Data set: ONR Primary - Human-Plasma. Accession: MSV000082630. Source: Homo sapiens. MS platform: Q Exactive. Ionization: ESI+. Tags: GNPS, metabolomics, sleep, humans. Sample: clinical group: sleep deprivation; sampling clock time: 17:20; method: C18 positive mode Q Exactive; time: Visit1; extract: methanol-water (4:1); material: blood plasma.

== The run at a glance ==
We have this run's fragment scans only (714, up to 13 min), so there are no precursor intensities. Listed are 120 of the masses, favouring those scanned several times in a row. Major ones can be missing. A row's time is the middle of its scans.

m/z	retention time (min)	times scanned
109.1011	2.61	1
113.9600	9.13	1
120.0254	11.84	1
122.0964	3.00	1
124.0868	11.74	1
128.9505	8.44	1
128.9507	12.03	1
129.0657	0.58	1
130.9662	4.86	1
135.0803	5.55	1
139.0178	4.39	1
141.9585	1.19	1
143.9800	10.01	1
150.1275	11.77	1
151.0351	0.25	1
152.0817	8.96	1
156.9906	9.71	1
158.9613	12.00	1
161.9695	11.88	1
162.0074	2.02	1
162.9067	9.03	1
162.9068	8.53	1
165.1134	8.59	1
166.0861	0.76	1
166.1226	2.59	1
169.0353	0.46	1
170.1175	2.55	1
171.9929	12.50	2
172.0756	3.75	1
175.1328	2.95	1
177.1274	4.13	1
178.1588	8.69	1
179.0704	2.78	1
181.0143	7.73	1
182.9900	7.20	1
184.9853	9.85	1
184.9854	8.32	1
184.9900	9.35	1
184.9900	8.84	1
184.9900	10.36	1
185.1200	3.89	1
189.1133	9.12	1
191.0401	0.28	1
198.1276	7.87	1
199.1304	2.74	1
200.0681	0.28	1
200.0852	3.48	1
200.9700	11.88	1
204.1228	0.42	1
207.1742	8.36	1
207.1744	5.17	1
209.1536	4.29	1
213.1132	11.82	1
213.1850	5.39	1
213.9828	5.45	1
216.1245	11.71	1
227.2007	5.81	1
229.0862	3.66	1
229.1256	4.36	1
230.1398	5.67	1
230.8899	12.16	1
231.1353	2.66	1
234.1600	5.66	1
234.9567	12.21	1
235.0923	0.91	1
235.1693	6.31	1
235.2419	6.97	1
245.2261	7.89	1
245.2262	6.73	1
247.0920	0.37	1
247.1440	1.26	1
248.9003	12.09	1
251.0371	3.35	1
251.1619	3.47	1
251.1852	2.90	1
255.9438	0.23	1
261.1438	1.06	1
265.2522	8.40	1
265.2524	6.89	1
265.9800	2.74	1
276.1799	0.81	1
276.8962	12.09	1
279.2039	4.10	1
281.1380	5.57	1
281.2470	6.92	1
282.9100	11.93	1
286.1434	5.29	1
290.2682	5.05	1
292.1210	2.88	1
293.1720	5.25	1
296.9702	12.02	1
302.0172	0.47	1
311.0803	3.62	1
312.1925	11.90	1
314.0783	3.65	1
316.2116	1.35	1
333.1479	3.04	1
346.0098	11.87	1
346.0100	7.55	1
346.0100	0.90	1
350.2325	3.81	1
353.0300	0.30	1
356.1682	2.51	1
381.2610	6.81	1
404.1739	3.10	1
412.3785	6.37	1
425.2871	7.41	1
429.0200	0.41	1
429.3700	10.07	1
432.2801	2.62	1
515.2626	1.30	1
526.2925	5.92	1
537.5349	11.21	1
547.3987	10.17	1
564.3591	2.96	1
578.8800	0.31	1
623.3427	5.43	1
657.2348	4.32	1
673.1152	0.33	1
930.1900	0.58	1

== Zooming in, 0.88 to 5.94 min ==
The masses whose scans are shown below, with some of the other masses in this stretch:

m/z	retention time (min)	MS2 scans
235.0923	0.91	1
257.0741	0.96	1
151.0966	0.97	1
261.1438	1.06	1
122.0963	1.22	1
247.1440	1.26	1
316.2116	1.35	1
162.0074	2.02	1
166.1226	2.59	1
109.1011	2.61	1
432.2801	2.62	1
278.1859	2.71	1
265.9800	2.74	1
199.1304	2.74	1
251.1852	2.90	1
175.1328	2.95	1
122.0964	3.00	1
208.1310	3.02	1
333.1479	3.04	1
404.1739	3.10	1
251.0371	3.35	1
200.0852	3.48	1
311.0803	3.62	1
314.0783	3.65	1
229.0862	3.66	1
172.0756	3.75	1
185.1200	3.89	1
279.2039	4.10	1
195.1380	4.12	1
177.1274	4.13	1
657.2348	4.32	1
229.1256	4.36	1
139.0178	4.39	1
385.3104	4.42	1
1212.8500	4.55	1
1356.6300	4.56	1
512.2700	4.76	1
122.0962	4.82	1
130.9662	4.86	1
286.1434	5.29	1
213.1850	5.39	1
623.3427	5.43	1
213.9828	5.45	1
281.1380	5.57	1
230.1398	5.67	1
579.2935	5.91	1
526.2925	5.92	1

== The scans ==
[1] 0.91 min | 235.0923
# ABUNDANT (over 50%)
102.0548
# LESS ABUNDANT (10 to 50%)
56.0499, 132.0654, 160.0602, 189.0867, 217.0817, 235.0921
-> [M+H]+ of C8H14N2O6, probably Ethylenediaminetriacetic acid, O=C(O)CNCCN(CC(=O)O)CC(=O)O. Confidence 0.71. Likely class: Carboxylic acids and derivatives.
Ranked candidates for C8H14N2O6 [M+H]+:
- Ethylenediaminetriacetic acid, O=C(O)CNCCN(CC(=O)O)CC(=O)O (71%)
- not listed (29%)
Assigned peaks:
- 235.0921 = C8H15N2O6+ (precursor)
- 217.0817 = C8H13N2O5+ loss of H2O
- 189.0867 = C7H13N2O4+ loss of CH2O2
- 160.0602 = C6H10NO4+ from *CCN(CC(=O)O)CC(=O)O
- 132.0654 = C5H10NO3+ loss of C3H5NO3
- 102.0548 = C4H8NO2+ from *CCNCC(=O)O
- 56.0499 = C3H6N+ loss of C5H9NO6

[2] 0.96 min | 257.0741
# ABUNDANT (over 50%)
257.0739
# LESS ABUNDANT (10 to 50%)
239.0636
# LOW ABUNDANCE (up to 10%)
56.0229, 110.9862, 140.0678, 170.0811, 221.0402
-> Elutes with scan 1, and together they fit one molecule, C8H14N2O6, as [M+H]+ there and [M+Na]+ here. [M+Na]+ of C8H14N2O6; best candidate, uncertain: Ethylenediaminetriacetic acid, O=C(O)CNCCN(CC(=O)O)CC(=O)O. Confidence 0.66. Likely class: Carboxylic acids and derivatives. Another ion of the same compound would help confirm this.
Assigned peaks:
- 257.0739 = C8H14N2NaO6+ (precursor)
- 239.0636 = C8H12N2NaO5+ loss of H2O
- 170.0811 = C8H12NO3+ loss of H2NNaO3
- 140.0678 = C5H11NNaO2+ loss of C3H3NO4

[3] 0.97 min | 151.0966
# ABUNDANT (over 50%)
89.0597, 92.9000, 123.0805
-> C6H15O4+; most likely C6H14O4 as [M+H]+. No structure assigned.

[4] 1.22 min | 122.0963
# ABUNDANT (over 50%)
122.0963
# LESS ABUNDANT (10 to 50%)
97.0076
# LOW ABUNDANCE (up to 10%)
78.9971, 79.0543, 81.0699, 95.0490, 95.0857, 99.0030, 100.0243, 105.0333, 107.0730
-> Best ion formula, uncertain: C8H12N+.

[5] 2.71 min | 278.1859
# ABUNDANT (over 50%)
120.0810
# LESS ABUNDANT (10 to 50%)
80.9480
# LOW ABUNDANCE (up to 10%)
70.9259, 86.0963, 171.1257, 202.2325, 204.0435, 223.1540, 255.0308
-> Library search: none. Formula candidates: C15H24N3O2+, score 0.33. Fragments with one fitting formula: 120.0810 C8H10N+, 86.0963 C5H12N+.

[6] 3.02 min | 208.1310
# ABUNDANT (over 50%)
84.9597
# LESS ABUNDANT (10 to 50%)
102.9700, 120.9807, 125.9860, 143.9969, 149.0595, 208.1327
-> Best ion formula, uncertain: C10H19NNaO2+. Another ion of the same compound would help confirm this. Much of the strong signal is not assigned to this ion.

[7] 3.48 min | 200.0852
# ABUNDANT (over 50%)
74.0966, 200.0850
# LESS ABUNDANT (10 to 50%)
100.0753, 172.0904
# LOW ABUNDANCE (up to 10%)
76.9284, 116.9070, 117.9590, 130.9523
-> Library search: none. Formula candidates: C8H14N3OS+, score 0.57. If right, neutral C8H13N3OS, [M+H]+. Under C8H14N3OS+: assigned product ions: 172.0904 C7H14N3S+, 100.0753 C5H10NO+, 74.0966 C4H12N+. Mass differences fit CO to 172.0904.

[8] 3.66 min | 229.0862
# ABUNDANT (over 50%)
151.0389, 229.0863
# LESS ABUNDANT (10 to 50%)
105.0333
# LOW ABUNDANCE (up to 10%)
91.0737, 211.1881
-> C14H13O3+; most likely C14H12O3 as [M+H]+. No structure assigned. Confidence 0.90.
Ranked candidates for C14H12O3 [M+H]+:
- oxybenzone, COc1ccc(C(=O)c2ccccc2)c(O)c1 (44%)
- (2-hydroxy-5-methoxyphenyl)-phenylmethanone, COc1ccc(O)c(C(=O)c2ccccc2)c1 (6%)
- (4-hydroxy-3-methoxyphenyl)-phenylmethanone, COc1cc(C(=O)c2ccccc2)ccc1O (4%)
- not listed (46%)
Assigned peaks:
- 229.0863 = C14H13O3+ (precursor)
- 151.0389 = C8H7O3+ loss of C6H6
- 105.0333 = C7H5O+ loss of C7H8O2

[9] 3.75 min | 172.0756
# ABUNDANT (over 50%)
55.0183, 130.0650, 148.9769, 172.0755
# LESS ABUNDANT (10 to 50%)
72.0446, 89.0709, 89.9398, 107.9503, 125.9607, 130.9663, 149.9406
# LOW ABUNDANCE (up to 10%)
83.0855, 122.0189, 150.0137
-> [M+H-H2O]+ of C11H11NO2; best candidate, uncertain: Indole-3-propionic acid, O=C(O)CCc1c[nH]c2ccccc12.

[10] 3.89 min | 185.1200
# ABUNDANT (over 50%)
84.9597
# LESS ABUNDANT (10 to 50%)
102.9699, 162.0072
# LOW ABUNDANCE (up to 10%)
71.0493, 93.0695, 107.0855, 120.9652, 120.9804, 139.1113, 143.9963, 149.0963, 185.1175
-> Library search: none. No formula scored well.

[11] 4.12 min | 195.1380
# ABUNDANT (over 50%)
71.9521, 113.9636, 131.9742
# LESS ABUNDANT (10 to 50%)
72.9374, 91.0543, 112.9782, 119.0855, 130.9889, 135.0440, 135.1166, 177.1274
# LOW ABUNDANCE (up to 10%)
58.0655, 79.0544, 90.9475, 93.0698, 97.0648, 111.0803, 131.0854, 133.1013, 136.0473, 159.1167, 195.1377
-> Best ion formula, uncertain: C12H19O2+. Much of the strong signal is not assigned to this ion.

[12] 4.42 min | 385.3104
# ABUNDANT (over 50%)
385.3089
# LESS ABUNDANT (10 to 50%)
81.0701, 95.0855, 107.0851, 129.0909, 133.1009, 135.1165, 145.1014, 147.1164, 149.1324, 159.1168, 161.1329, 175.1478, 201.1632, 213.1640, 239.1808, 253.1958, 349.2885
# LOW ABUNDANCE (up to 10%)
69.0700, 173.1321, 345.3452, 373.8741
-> Best ion formula, uncertain: C26H41O2+. Confidence 0.66.
Assigned peaks:
- 385.3089 = C26H41O2+ (precursor)
- 349.2885 = C26H37+ loss of 2 H2O
- 253.1958 = C19H25+ loss of C7H16O2
- 213.1640 = C16H21+ loss of C10H20O2
- 201.1632 = C15H21+ loss of C11H20O2
- 175.1478 = C13H19+
- 173.1321 = C13H17+
- 161.1329 = C12H17+
- 159.1168 = C12H15+
- 149.1324 = C11H17+
- 147.1164 = C11H15+
- 145.1014 = C11H13+
- 135.1165 = C10H15+
- 133.1009 = C10H13+
- 129.0909 = C7H13O2+
- 107.0851 = C8H11+
- 95.0855 = C7H11+
- 81.0701 = C6H9+
- 69.0700 = C5H9+

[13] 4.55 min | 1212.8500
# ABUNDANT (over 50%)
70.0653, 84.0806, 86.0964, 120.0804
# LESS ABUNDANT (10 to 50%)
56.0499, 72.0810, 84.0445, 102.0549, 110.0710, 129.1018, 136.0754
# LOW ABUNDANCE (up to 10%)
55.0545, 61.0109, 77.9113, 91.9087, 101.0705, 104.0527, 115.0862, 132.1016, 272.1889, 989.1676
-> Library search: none. No formula scored well. Fragments with one fitting formula: 136.0754 C8H10NO+, 129.1018 C6H13N2O+, 120.0804 C8H10N+, 115.0862 C5H11N2O+, 110.0710 C5H8N3+, 102.0549 C4H8NO2+, 101.0705 C4H9N2O+, 86.0964 C5H12N+, 84.0806 C5H10N+, 84.0445 C4H6NO+, 72.0810 C4H10N+, 70.0653 C4H8N+, 56.0499 C3H6N+, 55.0545 C4H7+.

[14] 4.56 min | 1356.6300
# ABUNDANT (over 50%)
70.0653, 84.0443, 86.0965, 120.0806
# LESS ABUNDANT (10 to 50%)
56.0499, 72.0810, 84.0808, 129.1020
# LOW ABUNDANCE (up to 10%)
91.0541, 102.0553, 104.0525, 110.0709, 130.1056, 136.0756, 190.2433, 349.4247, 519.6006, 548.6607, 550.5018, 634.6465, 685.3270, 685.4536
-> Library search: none. No formula scored well. Fragments with one fitting formula: 136.0756 C8H10NO+, 129.1020 C6H13N2O+, 120.0806 C8H10N+, 110.0709 C5H8N3+, 102.0553 C4H8NO2+, 91.0541 C7H7+, 86.0965 C5H12N+, 84.0808 C5H10N+, 84.0443 C4H6NO+, 72.0810 C4H10N+, 70.0653 C4H8N+, 56.0499 C3H6N+.

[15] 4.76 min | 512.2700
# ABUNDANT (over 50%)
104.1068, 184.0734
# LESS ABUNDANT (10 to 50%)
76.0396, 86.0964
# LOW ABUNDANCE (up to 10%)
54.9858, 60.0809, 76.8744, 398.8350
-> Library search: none. No formula scored well. Fragments with one fitting formula: 104.1068 C5H14NO+, 86.0964 C5H12N+, 76.0396 C2H6NO2+, 60.0809 C3H10N+.

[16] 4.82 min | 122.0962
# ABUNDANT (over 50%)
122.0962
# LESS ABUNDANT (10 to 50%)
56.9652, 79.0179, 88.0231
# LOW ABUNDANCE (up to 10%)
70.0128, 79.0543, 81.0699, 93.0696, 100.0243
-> Best ion formula, uncertain: C8H12N+. The call may need more than this one scan.

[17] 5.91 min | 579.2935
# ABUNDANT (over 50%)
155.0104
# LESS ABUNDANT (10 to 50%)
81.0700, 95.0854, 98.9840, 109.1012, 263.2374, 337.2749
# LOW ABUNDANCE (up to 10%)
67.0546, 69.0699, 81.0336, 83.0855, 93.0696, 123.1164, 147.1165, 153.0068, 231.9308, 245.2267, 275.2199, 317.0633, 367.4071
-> Best ion formula, uncertain: C27H48O11P+. Confidence 0.81. Likely class: Glycerophospholipids.
Assigned peaks:
- 317.0633 = C9H18O10P+
- 263.2374 = C18H31O+
- 245.2267 = C18H29+
- 155.0104 = C3H8O5P+
- 147.1165 = C11H15+
- 123.1164 = C9H15+
- 109.1012 = C8H13+
- 98.9840 = H4O4P+
- 95.0854 = C7H11+
- 93.0696 = C7H9+
- 83.0855 = C6H11+
- 81.0700 = C6H9+
- 81.0336 = C5H5O+
- 69.0699 = C5H9+
- 67.0546 = C5H7+

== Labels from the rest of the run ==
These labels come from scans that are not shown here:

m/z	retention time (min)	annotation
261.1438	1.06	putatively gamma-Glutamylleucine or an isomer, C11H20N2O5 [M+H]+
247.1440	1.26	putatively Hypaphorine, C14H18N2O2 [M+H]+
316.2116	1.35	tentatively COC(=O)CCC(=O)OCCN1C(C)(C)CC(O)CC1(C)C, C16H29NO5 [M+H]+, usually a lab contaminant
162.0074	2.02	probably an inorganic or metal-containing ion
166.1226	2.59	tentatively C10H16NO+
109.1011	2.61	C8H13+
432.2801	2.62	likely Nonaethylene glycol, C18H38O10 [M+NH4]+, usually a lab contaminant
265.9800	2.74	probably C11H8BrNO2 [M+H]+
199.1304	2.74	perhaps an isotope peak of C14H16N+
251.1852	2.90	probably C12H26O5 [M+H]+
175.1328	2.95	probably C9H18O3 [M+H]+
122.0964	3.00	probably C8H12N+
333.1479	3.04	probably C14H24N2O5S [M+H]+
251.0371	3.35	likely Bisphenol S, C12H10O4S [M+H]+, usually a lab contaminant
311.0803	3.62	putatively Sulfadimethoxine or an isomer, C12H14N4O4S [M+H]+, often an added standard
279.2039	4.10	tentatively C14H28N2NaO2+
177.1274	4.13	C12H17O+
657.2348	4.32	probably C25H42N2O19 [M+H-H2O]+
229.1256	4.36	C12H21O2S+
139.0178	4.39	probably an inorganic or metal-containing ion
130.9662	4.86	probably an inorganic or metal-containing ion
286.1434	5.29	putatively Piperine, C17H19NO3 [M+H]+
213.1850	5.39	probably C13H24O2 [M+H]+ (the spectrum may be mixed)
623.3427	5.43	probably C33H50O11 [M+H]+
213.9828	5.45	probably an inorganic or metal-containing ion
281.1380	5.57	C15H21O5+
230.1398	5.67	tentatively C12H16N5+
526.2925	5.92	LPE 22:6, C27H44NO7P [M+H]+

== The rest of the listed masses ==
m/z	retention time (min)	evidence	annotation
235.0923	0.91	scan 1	likely Ethylenediaminetriacetic acid, C8H14N2O6 [M+H]+
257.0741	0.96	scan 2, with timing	probably [M+Na]+ of the molecule that gives 235.0923 (likely Ethylenediaminetriacetic acid)
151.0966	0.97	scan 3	probably C6H14O4 [M+H]+
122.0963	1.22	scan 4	tentatively C8H12N+
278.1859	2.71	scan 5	unlabelled
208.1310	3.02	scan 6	tentatively C10H19NNaO2+ (the spectrum may be mixed)
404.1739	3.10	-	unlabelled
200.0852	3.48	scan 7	unlabelled
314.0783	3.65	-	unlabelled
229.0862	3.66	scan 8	probably C14H12O3 [M+H]+
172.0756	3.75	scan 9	tentatively Indole-3-propionic acid, C11H11NO2 [M+H-H2O]+
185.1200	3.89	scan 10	unlabelled
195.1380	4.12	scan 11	tentatively C12H19O2+ (the spectrum may be mixed)
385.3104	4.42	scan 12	tentatively C26H41O2+
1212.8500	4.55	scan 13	unlabelled
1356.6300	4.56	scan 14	unlabelled
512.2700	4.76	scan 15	unlabelled
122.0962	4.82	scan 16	tentatively C8H12N+
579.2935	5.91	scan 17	tentatively C27H48O11P+

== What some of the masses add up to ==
- At 0.91 min, 2 masses probably come from one molecule, likely Ethylenediaminetriacetic acid (C8H14N2O6): 235.0923 [M+H]+ and 257.0741 [M+Na]+.